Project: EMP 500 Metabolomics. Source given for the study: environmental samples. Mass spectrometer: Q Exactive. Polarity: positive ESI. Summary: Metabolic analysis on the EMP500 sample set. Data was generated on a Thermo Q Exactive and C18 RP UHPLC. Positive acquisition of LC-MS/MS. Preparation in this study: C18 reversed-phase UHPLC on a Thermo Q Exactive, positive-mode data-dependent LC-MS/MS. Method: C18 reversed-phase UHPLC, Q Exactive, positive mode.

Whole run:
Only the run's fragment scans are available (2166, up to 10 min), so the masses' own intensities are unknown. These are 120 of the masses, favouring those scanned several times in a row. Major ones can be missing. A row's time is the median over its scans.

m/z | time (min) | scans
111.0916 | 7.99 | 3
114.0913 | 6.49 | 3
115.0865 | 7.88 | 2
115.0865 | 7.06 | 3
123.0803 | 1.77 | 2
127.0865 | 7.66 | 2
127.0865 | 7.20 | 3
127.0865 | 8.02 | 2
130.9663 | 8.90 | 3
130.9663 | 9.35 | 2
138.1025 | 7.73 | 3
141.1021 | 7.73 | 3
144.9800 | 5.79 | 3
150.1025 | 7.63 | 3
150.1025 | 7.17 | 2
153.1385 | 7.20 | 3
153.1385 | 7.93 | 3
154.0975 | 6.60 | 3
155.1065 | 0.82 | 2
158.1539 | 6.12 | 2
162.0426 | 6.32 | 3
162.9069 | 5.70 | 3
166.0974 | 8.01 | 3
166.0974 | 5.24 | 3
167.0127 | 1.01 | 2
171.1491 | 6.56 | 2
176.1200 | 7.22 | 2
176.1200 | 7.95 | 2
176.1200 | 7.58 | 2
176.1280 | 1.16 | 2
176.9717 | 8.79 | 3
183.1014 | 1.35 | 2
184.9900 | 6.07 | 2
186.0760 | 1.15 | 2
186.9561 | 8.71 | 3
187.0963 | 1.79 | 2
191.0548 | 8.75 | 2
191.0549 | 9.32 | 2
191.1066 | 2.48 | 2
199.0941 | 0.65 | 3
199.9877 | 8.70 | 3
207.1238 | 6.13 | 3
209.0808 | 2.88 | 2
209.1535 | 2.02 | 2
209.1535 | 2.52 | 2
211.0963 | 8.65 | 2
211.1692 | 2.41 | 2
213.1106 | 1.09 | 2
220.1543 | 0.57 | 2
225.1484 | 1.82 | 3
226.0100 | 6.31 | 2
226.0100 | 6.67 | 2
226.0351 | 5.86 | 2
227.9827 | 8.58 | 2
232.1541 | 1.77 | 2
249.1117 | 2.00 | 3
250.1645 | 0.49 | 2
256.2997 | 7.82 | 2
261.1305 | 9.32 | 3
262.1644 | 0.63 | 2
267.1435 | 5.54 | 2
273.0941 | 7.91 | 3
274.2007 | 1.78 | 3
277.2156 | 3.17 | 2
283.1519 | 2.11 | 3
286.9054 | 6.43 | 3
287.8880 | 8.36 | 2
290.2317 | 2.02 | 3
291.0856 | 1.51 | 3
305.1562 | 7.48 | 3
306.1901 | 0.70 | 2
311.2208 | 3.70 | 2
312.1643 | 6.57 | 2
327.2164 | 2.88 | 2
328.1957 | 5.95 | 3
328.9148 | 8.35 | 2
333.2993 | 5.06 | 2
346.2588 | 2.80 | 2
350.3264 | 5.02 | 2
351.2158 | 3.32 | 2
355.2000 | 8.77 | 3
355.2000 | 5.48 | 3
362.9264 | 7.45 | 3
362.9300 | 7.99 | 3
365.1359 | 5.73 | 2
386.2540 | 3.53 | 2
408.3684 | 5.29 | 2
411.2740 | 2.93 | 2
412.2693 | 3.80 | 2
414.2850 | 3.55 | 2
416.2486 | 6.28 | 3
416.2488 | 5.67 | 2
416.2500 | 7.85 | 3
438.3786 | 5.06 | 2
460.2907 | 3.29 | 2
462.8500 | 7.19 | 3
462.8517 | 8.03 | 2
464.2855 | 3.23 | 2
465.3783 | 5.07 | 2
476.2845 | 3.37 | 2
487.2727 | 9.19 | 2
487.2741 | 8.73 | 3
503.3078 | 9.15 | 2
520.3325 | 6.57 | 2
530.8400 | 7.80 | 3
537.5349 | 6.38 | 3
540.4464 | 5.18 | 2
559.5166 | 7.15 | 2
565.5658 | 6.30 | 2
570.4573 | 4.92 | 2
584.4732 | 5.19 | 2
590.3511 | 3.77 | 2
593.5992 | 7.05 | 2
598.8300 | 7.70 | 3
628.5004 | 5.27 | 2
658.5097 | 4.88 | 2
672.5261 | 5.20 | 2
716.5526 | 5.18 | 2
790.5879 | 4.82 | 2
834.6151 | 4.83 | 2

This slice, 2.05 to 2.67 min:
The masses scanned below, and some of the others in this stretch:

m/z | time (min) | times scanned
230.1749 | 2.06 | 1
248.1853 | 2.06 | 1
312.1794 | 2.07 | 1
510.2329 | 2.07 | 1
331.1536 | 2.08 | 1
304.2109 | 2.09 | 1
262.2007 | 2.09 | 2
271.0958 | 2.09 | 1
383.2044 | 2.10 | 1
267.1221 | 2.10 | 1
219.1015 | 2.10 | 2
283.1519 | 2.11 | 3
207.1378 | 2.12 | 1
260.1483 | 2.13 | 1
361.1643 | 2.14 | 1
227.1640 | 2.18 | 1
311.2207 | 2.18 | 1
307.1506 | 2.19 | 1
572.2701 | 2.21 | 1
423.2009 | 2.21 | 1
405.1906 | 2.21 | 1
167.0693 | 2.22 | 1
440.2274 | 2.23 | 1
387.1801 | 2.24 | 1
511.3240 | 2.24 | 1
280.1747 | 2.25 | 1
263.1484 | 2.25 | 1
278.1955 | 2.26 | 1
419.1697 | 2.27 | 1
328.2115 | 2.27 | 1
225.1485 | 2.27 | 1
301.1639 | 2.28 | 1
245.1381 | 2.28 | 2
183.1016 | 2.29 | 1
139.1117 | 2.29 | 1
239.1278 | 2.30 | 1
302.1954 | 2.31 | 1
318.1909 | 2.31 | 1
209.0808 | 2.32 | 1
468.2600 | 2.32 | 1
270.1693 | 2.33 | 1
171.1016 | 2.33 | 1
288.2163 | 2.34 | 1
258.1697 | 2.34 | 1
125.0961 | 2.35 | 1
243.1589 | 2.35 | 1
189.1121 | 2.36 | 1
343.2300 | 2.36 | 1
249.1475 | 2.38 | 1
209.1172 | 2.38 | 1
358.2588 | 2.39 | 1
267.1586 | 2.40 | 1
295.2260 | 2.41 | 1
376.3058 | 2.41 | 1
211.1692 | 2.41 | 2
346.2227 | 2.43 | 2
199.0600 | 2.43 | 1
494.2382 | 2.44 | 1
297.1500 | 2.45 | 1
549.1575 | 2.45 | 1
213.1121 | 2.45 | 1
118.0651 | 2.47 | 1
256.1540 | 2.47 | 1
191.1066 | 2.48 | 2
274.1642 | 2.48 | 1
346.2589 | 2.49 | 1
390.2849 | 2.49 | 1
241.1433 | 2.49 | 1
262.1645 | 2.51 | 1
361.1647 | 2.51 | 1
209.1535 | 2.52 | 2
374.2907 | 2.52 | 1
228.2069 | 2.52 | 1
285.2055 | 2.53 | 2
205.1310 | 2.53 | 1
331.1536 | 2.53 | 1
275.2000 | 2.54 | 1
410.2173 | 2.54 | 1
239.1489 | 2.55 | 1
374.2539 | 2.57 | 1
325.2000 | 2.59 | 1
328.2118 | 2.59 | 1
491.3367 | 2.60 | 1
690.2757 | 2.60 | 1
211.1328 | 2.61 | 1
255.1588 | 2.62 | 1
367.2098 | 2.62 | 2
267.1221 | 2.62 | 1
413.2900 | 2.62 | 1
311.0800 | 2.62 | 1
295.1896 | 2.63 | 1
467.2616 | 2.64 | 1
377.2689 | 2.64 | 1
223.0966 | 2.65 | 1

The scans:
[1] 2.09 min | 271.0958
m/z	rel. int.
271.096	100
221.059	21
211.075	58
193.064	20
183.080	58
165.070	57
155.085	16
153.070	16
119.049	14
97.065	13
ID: [M+H]+ of C16H14O4; a weak lead is COc1cc(C=Cc2ccc(O)c(C=O)c2)ccc1O or something close to it. (p = 0.50). Likely class: Stilbenes.
Chance of each structure for C16H14O4 [M+H]+:
COc1cc(C=Cc2ccc(O)c(C=O)c2)ccc1O, p=0.12
COc1cc(C=Cc2ccc(O)cc2)cc(C=O)c1O (in silico), p=0.05
none of these, p=0.83
Annotated peaks:
271.096 = C16H15O4+ precursor
221.059 = C15H9O2+
211.075 = C14H11O2+ (loss of C2H4O2)
183.080 = C13H11O+ (loss of C3H4O3)
165.070 = C13H9+
155.085 = C12H11+
153.070 = C12H9+
119.049 = C8H7O+
97.065 = C6H9O+

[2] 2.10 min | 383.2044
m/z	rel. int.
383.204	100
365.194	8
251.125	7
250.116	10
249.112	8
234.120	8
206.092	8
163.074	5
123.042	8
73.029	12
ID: Mass differences fit H2O to 365.194. By mass alone: 73.029 C3H5O2+. No formula scored well. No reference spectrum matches.

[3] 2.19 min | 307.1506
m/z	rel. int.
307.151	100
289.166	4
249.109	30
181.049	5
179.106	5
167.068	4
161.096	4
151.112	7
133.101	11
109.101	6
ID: Ion C15H24NaO5+, likely [M+Na]+ of C15H24O5; structure open. (p = 0.80).
Annotated peaks:
307.151 = C15H24NaO5+ precursor
249.109 = C12H18NaO4+ (loss of C3H6O)
181.049 = C9H9O4+
179.106 = C11H15O2+
167.068 = C7H12NaO3+
161.096 = C11H13O+
151.112 = C10H15O+
133.101 = C10H13+
109.101 = C8H13+

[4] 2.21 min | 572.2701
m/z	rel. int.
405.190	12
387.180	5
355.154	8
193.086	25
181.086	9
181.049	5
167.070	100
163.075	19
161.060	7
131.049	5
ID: [M+NH4]+ of C27H38O12; a weak lead is Ssioriside, COc1cc(CC(CO)C(COC2OCC(O)C(O)C2O)Cc2cc(OC)c(O)c(OC)c2)cc(OC)c1O or something close to it. (p = 0.69).
Annotated peaks:
405.190 = C22H29O7+
193.086 = C11H13O3+
181.086 = C10H13O3+
181.049 = C9H9O4+
167.070 = C9H11O3+
163.075 = C10H11O2+
161.060 = C10H9O2+
131.049 = C9H7O+

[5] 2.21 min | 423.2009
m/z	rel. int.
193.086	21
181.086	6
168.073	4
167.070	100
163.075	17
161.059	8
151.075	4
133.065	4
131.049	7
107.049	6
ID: Tentatively 5,5'-Dimethoxysecoisolariciresinol, COc1cc(CC(CO)C(CO)Cc2cc(OC)c(O)c(OC)c2)cc(OC)c1O (C22H30O8, [M+H]+). (p = 0.56). Likely class: Dibenzylbutane lignans.
Chance of each structure for C22H30O8 [M+H]+:
5,5'-Dimethoxysecoisolariciresinol, COc1cc(CC(CO)C(CO)Cc2cc(OC)c(O)c(OC)c2)cc(OC)c1O, p=0.56
COc1cc(CC(O)C(O)CC(O)CCc2cc(OC)c(O)c(OC)c2)ccc1O, p=0.04
none of these, p=0.40
Annotated peaks:
193.086 = C11H13O3+
181.086 = C10H13O3+
167.070 = C9H11O3+
163.075 = C10H11O2+
161.059 = C10H9O2+
151.075 = C9H11O2+
133.065 = C9H9O+
131.049 = C9H7O+
107.049 = C7H7O+

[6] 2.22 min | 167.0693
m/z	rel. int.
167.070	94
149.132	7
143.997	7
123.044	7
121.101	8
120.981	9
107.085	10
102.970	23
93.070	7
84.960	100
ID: The ion is C9H11O3+. Possibly formed in the source. Much of the strong signal is not assigned to this ion.

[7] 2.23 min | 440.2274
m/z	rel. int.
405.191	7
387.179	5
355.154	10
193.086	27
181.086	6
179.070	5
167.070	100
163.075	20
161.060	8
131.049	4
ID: Appears at about the same time as scan 5, and together they fit one molecule, C22H30O8, as [M+H]+ there and [M+NH4]+ here. Tentatively 5,5'-Dimethoxysecoisolariciresinol, COc1cc(CC(CO)C(CO)Cc2cc(OC)c(O)c(OC)c2)cc(OC)c1O (C22H30O8, [M+NH4]+). (p = 0.54).
Chance of each structure for C22H30O8 [M+NH4]+:
5,5'-Dimethoxysecoisolariciresinol, COc1cc(CC(CO)C(CO)Cc2cc(OC)c(O)c(OC)c2)cc(OC)c1O, p=0.54
none of these, p=0.46
Annotated peaks:
405.191 = C22H29O7+ (loss of H2O + NH3)
387.179 = C22H27O6+ (loss of 2 H2O + NH3)
355.154 = C21H23O5+
193.086 = C11H13O3+
181.086 = C10H13O3+
179.070 = C10H11O3+
167.070 = C9H11O3+
163.075 = C10H11O2+
161.060 = C10H9O2+
131.049 = C9H7O+

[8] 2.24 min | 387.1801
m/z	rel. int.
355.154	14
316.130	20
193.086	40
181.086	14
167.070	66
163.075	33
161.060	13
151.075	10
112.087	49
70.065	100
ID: Mass differences fit CH4O to 355.154. By mass alone: 112.087 C5H10N3+, 70.065 C4H8N+. Possible markers: 70.065 (proline immonium). No formula scored well. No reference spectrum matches.

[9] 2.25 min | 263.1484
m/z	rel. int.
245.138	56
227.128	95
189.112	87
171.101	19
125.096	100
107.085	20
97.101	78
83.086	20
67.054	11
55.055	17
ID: Likely the lipid MG 9:1;O2 (C12H22O6, [M+H]+). (p = 0.78).
Annotated peaks:
245.138 = C12H21O5+ (loss of H2O)
227.128 = C12H19O4+ (loss of 2 H2O)
189.112 = C9H17O4+ (loss of C3H6O2)
171.101 = C9H15O3+ (loss of C3H8O3)
125.096 = C8H13O+
107.085 = C8H11+
97.101 = C7H13+
83.086 = C6H11+
67.054 = C5H7+
55.055 = C4H7+

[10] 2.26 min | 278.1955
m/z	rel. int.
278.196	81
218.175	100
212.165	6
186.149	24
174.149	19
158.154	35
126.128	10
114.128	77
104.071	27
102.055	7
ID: Ion formula probably C13H28NO5+. The call may need more than this one scan. (p = 0.52).
Annotated peaks:
278.196 = C13H28NO5+ precursor
218.175 = C11H24NO3+ (loss of C2H4O2)
212.165 = C12H22NO2+
186.149 = C10H20NO2+ (loss of C3H8O3)
174.149 = C9H20NO2+
158.154 = C9H20NO+

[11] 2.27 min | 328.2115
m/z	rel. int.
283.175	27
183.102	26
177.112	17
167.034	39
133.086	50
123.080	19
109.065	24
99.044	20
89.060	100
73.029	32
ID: Ion formula probably C17H30NO5+. (p = 0.89).
Annotated peaks:
183.102 = C10H15O3+
167.034 = C8H7O4+
123.080 = C8H11O+
109.065 = C7H9O+
99.044 = C5H7O2+
73.029 = C3H5O2+

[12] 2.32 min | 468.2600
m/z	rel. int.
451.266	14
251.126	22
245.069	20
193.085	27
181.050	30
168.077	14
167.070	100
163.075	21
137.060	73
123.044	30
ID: By mass alone: 123.044 C7H7O2+. No formula scored well. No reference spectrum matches.

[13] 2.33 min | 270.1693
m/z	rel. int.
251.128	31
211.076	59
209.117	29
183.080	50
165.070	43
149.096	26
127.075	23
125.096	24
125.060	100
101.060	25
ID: Ion C14H24NO4+, likely [M+NH4]+ of C14H20O4; structure open. This scan alone may not settle the call. (p = 0.80).
Annotated peaks:
209.117 = C12H17O3+ (loss of C2H7NO)
149.096 = C10H13O+
127.075 = C7H11O2+
125.096 = C8H13O+
125.060 = C7H9O2+
101.060 = C5H9O2+

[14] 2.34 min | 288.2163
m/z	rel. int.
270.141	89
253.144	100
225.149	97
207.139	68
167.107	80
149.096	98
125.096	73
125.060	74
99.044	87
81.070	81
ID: Ion formula probably C15H30NO4+. This scan alone may not settle the call. (p = 0.84).
Annotated peaks:
225.149 = C13H21O3+
207.139 = C13H19O2+
149.096 = C10H13O+
125.096 = C8H13O+
125.060 = C7H9O2+
99.044 = C5H7O2+
81.070 = C6H9+

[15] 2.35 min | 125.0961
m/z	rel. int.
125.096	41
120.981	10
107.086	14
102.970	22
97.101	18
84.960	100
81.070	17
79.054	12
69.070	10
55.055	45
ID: Ion C8H13O+, likely [M+H]+ of C8H12O; structure open.

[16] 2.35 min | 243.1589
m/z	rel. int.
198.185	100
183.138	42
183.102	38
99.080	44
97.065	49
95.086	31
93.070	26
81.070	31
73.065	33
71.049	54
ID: Ion C13H23O4+, likely [M+H]+ of C13H22O4; structure open. (p = 0.88).
Annotated peaks:
183.138 = C11H19O2+ (loss of C2H4O2)
183.102 = C10H15O3+ (loss of C3H8O)
99.080 = C6H11O+
97.065 = C6H9O+
95.086 = C7H11+
93.070 = C7H9+
81.070 = C6H9+
73.065 = C4H9O+
71.049 = C4H7O+

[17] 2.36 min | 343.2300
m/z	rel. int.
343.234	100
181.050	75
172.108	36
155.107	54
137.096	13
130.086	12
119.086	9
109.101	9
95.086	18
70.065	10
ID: By mass alone: 155.107 C9H15O2+, 137.096 C9H13O+, 130.086 C6H12NO2+, 119.086 C9H11+, 109.101 C8H13+, 95.086 C7H11+, 70.065 C4H8N+. No formula scored well. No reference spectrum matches.

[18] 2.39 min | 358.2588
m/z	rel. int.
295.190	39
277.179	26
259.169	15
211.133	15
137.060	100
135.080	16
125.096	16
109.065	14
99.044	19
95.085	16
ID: Ion C19H36NO5+, likely [M+NH4]+ of C19H32O5; structure open. This scan alone may not settle the call. (p = 0.88).
Annotated peaks:
295.190 = C17H27O4+
277.179 = C17H25O3+
259.169 = C17H23O2+
211.133 = C12H19O3+
137.060 = C8H9O2+
135.080 = C9H11O+
125.096 = C8H13O+
109.065 = C7H9O+
99.044 = C5H7O2+
95.085 = C7H11+

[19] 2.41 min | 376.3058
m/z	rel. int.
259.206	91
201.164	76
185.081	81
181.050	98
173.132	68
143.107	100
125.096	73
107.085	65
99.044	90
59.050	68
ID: Ion formula probably C20H42NO5+. The call may need more than this one scan. (p = 0.58).
Annotated peaks:
259.206 = C18H27O+
201.164 = C15H21+
185.081 = C9H13O4+
173.132 = C13H17+
143.107 = C8H15O2+
125.096 = C8H13O+
107.085 = C8H11+
99.044 = C5H7O2+
59.050 = C3H7O+

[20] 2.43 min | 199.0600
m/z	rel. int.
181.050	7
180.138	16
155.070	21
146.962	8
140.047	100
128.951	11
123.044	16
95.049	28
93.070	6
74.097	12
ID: [M+H]+ of C9H10O5; a weak lead is Syringic acid, COc1cc(C(=O)O)cc(OC)c1O or something close to it. (p = 0.50). Likely class: Benzene and substituted derivatives.
Chance of each structure for C9H10O5 [M+H]+:
Syringic acid, COc1cc(C(=O)O)cc(OC)c1O, p=0.32
3-Hydroxy-4,5-dimethoxybenzoic acid, COc1cc(C(=O)O)cc(O)c1OC, p=0.16
none of these, p=0.52
Annotated peaks:
181.050 = C9H9O4+ (loss of H2O)
155.070 = C8H11O3+ (loss of CO2)
140.047 = C7H8O3+•
123.044 = C7H7O2+ (loss of C2H4O3)
95.049 = C6H7O+
93.070 = C7H9+

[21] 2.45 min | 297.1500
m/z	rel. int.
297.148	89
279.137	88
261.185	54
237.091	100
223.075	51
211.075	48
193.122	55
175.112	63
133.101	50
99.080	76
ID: Ion formula probably C19H21O3+. This scan alone may not settle the call. (p = 0.67).
Annotated peaks:
297.148 = C19H21O3+ precursor
279.137 = C19H19O2+ (loss of H2O)
237.091 = C16H13O2+ (loss of C3H8O)
223.075 = C15H11O2+ (loss of C4H10O)
211.075 = C14H11O2+ (loss of C5H10O)
193.122 = C12H17O2+
175.112 = C12H15O+
133.101 = C10H13+
99.080 = C6H11O+

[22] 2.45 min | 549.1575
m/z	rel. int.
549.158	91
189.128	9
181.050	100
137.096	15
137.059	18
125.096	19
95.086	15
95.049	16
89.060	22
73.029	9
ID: Ion C24H30NaO13+, likely [M+Na]+ of C24H30O13; structure open. This scan alone may not settle the call. (p = 0.85).
Annotated peaks:
549.158 = C24H30NaO13+ precursor
189.128 = C13H17O+
181.050 = C9H9O4+
137.096 = C9H13O+
137.059 = C8H9O2+
125.096 = C8H13O+
95.086 = C7H11+
95.049 = C6H7O+
89.060 = C4H9O2+
73.029 = C3H5O2+

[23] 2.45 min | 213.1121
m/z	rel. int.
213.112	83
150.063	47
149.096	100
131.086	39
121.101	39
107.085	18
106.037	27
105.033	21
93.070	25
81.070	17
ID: Ion C11H17O4+, likely [M+H]+ of C11H16O4; structure open. (p = 0.82).
Annotated peaks:
213.112 = C11H17O4+ precursor
149.096 = C10H13O+ (loss of CH2O2 + H2O)
131.086 = C10H11+
121.101 = C9H13+ (loss of C2H4O4)
107.085 = C8H11+
105.033 = C7H5O+
93.070 = C7H9+
81.070 = C6H9+

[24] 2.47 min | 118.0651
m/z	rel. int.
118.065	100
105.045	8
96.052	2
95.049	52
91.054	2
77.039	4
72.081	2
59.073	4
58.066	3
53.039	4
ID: Ion formula probably C8H8N+.

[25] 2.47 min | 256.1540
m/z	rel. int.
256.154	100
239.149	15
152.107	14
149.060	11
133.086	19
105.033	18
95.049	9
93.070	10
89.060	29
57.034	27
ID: The ion is C13H22NO4+. This scan alone may not settle the call. (p = 0.97).
Annotated peaks:
256.154 = C13H22NO4+ precursor
152.107 = C9H14NO+
133.086 = C6H13O3+
105.033 = C7H5O+
95.049 = C6H7O+
93.070 = C7H9+
89.060 = C4H9O2+
57.034 = C3H5O+

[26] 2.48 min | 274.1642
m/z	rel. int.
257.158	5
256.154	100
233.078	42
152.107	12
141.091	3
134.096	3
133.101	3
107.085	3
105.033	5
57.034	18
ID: Ion formula probably C13H24NO5+. The call may need more than this one scan. (p = 0.61).
Annotated peaks:
256.154 = C13H22NO4+ (loss of H2O)
152.107 = C9H14NO+
105.033 = C7H5O+
57.034 = C3H5O+

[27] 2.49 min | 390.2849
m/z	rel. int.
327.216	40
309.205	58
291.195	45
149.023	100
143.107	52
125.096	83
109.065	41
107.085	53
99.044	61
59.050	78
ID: Ion formula probably C20H40NO6+. This scan alone may not settle the call. (p = 0.79).
Annotated peaks:
327.216 = C18H31O5+
309.205 = C18H29O4+
291.195 = C18H27O3+
149.023 = C8H5O3+
143.107 = C8H15O2+
125.096 = C8H13O+
109.065 = C7H9O+
107.085 = C8H11+
99.044 = C5H7O2+
59.050 = C3H7O+

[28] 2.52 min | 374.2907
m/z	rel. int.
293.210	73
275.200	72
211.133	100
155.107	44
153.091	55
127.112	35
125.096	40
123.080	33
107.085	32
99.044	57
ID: Ion formula probably C20H40NO5+. The call may need more than this one scan. (p = 0.55).
Annotated peaks:
293.210 = C18H29O3+
275.200 = C18H27O2+
155.107 = C9H15O2+
153.091 = C9H13O2+
127.112 = C8H15O+
125.096 = C8H13O+
123.080 = C8H11O+
107.085 = C8H11+
99.044 = C5H7O2+

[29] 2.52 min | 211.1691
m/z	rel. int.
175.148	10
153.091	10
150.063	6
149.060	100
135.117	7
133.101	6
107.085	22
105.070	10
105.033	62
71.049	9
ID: Ion C13H23O2+, likely [M+H]+ of C13H22O2; structure open. Much of the strong signal is not assigned to this ion.

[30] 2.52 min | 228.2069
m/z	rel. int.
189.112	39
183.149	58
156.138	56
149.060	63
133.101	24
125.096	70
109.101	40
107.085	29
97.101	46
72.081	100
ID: The ion is C12H26N3O+. This scan alone may not settle the call. (p = 0.94).
Annotated peaks:
183.149 = C10H19N2O+ (loss of C2H7N)
156.138 = C9H18NO+ (loss of C3H8N2)
125.096 = C8H13O+
109.101 = C8H13+
107.085 = C8H11+
97.101 = C7H13+
72.081 = C4H10N+

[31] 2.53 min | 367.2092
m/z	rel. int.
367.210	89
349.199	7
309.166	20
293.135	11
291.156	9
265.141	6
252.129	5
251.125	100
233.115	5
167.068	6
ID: Ion C18H32NaO6+, likely [M+Na]+ of C18H32O6; structure open. (p = 0.86).
Annotated peaks:
367.210 = C18H32NaO6+ precursor
349.199 = C18H30NaO5+ (loss of H2O)
309.166 = C15H26NaO5+ (loss of C3H6O)
293.135 = C14H22NaO5+ (loss of C4H10O)
291.156 = C15H24NaO4+ (loss of C3H8O2)
265.141 = C13H22NaO4+
251.125 = C12H20NaO4+
233.115 = C12H18NaO3+
167.068 = C7H12NaO3+

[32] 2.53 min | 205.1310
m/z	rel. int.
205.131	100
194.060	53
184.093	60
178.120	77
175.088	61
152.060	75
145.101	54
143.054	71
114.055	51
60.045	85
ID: Ion formula probably C10H18N2NaO+. This scan alone may not settle the call. Much of the strong signal is not assigned to this ion.

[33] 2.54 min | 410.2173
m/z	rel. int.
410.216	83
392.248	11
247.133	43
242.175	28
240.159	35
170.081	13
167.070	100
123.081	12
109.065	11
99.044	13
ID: Ion formula probably C21H32NO7+. (p = 0.69).
Annotated peaks:
410.216 = C21H32NO7+ precursor
247.133 = C15H19O3+
242.175 = C13H24NO3+
240.159 = C13H22NO3+
170.081 = C8H12NO3+
167.070 = C9H11O3+
123.081 = C8H11O+
109.065 = C7H9O+
99.044 = C5H7O2+

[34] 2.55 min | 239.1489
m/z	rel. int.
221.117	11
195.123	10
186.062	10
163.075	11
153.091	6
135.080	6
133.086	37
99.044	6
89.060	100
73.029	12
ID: [M+H]+ of C10H22O6, probably pentaethylene glycol, OCCOCCOCCOCCOCCO. (p = 0.83). Likely class: Organooxygen compounds.
Chance of each structure for C10H22O6 [M+H]+:
pentaethylene glycol, OCCOCCOCCOCCOCCO, p=0.83
none of these, p=0.17
Annotated peaks:
195.123 = C8H19O5+ (loss of C2H4O)
153.091 = C9H13O2+
135.080 = C9H11O+
133.086 = C6H13O3+
99.044 = C5H7O2+
89.060 = C4H9O2+
73.029 = C3H5O2+

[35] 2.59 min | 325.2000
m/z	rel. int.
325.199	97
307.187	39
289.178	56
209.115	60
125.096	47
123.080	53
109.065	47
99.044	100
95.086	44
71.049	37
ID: Mass differences fit 2 H2O to 289.178. By mass alone: 125.096 C8H13O+, 123.080 C8H11O+, 109.065 C7H9O+, 99.044 C5H7O2+, 95.086 C7H11+, 71.049 C4H7O+. No formula scored well. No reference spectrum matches.

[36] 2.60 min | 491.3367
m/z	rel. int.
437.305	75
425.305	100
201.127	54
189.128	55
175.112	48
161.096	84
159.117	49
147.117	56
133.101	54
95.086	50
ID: Ion C29H47O6+, likely [M+H]+ of C29H46O6; structure open. (p = 0.86).
Annotated peaks:
437.305 = C29H41O3+ (loss of 3 H2O)
425.305 = C28H41O3+
201.127 = C14H17O+
189.128 = C13H17O+
175.112 = C12H15O+
161.096 = C11H13O+
159.117 = C12H15+
147.117 = C11H15+
133.101 = C10H13+
95.086 = C7H11+

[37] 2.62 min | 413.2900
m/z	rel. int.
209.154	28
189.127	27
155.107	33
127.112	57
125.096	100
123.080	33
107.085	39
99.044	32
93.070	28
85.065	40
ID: Ion formula probably C23H41O6+. (p = 0.64).
Annotated peaks:
209.154 = C13H21O2+
189.127 = C13H17O+
155.107 = C9H15O2+
127.112 = C8H15O+
125.096 = C8H13O+
123.080 = C8H11O+
107.085 = C8H11+
99.044 = C5H7O2+
93.070 = C7H9+
85.065 = C5H9O+

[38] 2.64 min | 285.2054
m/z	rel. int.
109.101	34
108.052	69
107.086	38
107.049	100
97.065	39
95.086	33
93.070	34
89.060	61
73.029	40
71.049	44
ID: Ion C16H29O4+, likely [M+H]+ of C16H28O4; structure open. (p = 0.76).
Annotated peaks:
109.101 = C8H13+
107.086 = C8H11+
107.049 = C7H7O+
97.065 = C6H9O+
95.086 = C7H11+
93.070 = C7H9+
73.029 = C3H5O2+
71.049 = C4H7O+

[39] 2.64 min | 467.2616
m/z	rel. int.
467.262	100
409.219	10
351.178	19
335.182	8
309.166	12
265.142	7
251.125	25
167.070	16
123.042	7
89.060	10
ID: Ion C23H40NaO8+, likely [M+Na]+ of C23H40O8; structure open. This scan alone may not settle the call. (p = 0.83).
Annotated peaks:
467.262 = C23H40NaO8+ precursor
409.219 = C20H34NaO7+ (loss of C3H6O)
351.178 = C17H28NaO6+
335.182 = C17H28NaO5+
309.166 = C15H26NaO5+
251.125 = C12H20NaO4+
167.070 = C9H11O3+
123.042 = C5H8NaO2+
89.060 = C4H9O2+

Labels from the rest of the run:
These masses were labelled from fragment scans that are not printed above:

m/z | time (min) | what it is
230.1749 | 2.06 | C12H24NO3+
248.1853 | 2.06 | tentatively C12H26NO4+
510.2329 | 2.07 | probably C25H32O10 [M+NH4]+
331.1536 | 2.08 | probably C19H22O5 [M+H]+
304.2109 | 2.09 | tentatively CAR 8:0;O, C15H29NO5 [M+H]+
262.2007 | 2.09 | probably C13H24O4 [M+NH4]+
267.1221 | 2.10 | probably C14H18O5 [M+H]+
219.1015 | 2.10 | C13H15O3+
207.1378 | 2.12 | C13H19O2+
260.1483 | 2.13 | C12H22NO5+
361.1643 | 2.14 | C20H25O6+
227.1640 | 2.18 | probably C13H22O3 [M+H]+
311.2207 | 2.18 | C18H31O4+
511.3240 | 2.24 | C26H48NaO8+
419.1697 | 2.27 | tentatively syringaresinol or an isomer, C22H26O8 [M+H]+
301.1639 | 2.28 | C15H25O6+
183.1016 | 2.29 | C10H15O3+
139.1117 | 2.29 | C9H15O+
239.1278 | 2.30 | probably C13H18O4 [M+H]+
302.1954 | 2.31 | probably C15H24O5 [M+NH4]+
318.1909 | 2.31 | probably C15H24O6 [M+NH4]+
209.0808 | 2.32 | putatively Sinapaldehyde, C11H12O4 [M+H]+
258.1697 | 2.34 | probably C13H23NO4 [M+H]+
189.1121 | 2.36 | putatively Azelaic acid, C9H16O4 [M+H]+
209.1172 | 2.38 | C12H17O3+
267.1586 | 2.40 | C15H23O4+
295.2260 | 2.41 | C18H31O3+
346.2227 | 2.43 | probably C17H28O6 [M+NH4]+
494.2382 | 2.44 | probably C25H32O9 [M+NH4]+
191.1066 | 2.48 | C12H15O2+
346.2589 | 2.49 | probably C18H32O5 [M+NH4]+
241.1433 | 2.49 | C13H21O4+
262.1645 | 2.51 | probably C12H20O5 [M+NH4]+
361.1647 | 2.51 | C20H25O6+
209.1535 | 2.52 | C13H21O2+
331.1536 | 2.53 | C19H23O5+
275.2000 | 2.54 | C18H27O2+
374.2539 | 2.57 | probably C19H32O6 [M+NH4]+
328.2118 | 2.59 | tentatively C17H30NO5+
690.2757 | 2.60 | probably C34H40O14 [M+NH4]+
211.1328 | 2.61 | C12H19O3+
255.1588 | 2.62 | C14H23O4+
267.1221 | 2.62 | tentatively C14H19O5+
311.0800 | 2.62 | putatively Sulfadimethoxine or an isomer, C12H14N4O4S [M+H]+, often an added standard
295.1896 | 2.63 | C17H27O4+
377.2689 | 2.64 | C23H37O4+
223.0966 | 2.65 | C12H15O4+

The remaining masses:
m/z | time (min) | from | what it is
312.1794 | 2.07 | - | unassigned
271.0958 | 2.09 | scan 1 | tentatively COc1cc(C=Cc2ccc(O)c(C=O)c2)ccc1O or an isomer, C16H14O4 [M+H]+
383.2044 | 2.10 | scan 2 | unassigned
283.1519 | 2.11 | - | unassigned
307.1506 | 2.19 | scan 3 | probably C15H24O5 [M+Na]+
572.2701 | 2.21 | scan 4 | tentatively Ssioriside or an isomer, C27H38O12 [M+NH4]+
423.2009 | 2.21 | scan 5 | tentatively 5,5'-Dimethoxysecoisolariciresinol, C22H30O8 [M+H]+
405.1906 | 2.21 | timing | probably [M+H-H2O]+ of the molecule that gives 423.2009 (tentatively 5,5'-Dimethoxysecoisolariciresinol)
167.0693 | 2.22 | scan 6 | probably C9H11O3+ (the spectrum may be mixed)
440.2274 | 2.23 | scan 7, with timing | probably [M+NH4]+ of the molecule that gives 423.2009 (tentatively 5,5'-Dimethoxysecoisolariciresinol)
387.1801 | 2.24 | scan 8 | unassigned
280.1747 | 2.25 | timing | probably [M+NH4]+ of the molecule that gives 263.1484 (likely MG 9:1;O2)
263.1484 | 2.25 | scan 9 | likely MG 9:1;O2, C12H22O6 [M+H]+
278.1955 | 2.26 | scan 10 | tentatively C13H28NO5+
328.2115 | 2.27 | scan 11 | tentatively C17H30NO5+
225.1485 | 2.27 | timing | probably [M+H-H2O]+ of the molecule that gives 243.1589 (C13H22O4)
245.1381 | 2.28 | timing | probably [M+H-H2O]+ of the molecule that gives 263.1484 (likely MG 9:1;O2)
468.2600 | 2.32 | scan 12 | unassigned
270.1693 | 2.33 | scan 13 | probably C14H20O4 [M+NH4]+
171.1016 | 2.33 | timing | probably [M+H-H2O]+ of the molecule that gives 189.1121 (putatively Azelaic acid)
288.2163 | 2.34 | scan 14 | tentatively C15H30NO4+
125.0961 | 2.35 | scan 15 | probably C8H12O [M+H]+
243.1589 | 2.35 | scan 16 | probably C13H22O4 [M+H]+
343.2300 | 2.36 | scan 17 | unassigned
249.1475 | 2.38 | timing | probably [M+H-2H2O]+ of the molecule that gives 302.1954 (C15H24O5)
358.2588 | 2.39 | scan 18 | probably C19H32O5 [M+NH4]+
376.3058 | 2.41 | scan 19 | tentatively C20H42NO5+
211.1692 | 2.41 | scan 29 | probably C13H22O2 [M+H]+ (the spectrum may be mixed)
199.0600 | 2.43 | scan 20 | tentatively Syringic acid or an isomer, C9H10O5 [M+H]+
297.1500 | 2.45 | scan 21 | tentatively C19H21O3+
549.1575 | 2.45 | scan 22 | probably C24H30O13 [M+Na]+
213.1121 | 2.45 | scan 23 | probably C11H16O4 [M+H]+
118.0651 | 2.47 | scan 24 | tentatively C8H8N+
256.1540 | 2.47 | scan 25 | probably C13H22NO4+
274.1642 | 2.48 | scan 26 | tentatively C13H24NO5+
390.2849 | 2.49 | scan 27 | tentatively C20H40NO6+
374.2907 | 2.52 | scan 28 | tentatively C20H40NO5+
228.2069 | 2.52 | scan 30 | probably C12H26N3O+
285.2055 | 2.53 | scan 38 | probably C16H28O4 [M+H]+
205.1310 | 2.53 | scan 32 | tentatively C10H18N2NaO+ (the spectrum may be mixed)
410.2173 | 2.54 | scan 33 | tentatively C21H32NO7+
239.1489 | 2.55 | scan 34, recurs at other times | likely pentaethylene glycol, C10H22O6 [M+H]+, usually a lab contaminant (perhaps background, or a peak's tail)
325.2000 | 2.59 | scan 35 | unassigned
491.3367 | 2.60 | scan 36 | probably C29H46O6 [M+H]+
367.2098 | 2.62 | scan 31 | probably C18H32O6 [M+Na]+
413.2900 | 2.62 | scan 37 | tentatively C23H41O6+
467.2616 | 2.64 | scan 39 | probably C23H40O8 [M+Na]+

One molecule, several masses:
- At 2.21 min, 3 masses probably come from one molecule, tentatively 5,5'-Dimethoxysecoisolariciresinol (C22H30O8): 423.2009 [M+H]+, 440.2274 [M+NH4]+ and 405.1906 [M+H-H2O]+.
- At 2.25 min, 3 masses probably come from one molecule, likely MG 9:1;O2 (C12H22O6): 263.1484 [M+H]+, 280.1747 [M+NH4]+ and 245.1381 [M+H-H2O]+.
- At 2.31 min, 2 masses probably come from one molecule, C15H24O5: 302.1954 [M+NH4]+ and 249.1475 [M+H-2H2O]+.
- At 2.35 min, 2 masses probably come from one molecule, C13H22O4: 243.1589 [M+H]+ and 225.1485 [M+H-H2O]+.
- At 2.36 min, 2 masses probably come from one molecule, putatively Azelaic acid (C9H16O4): 189.1121 [M+H]+ and 171.1016 [M+H-H2O]+.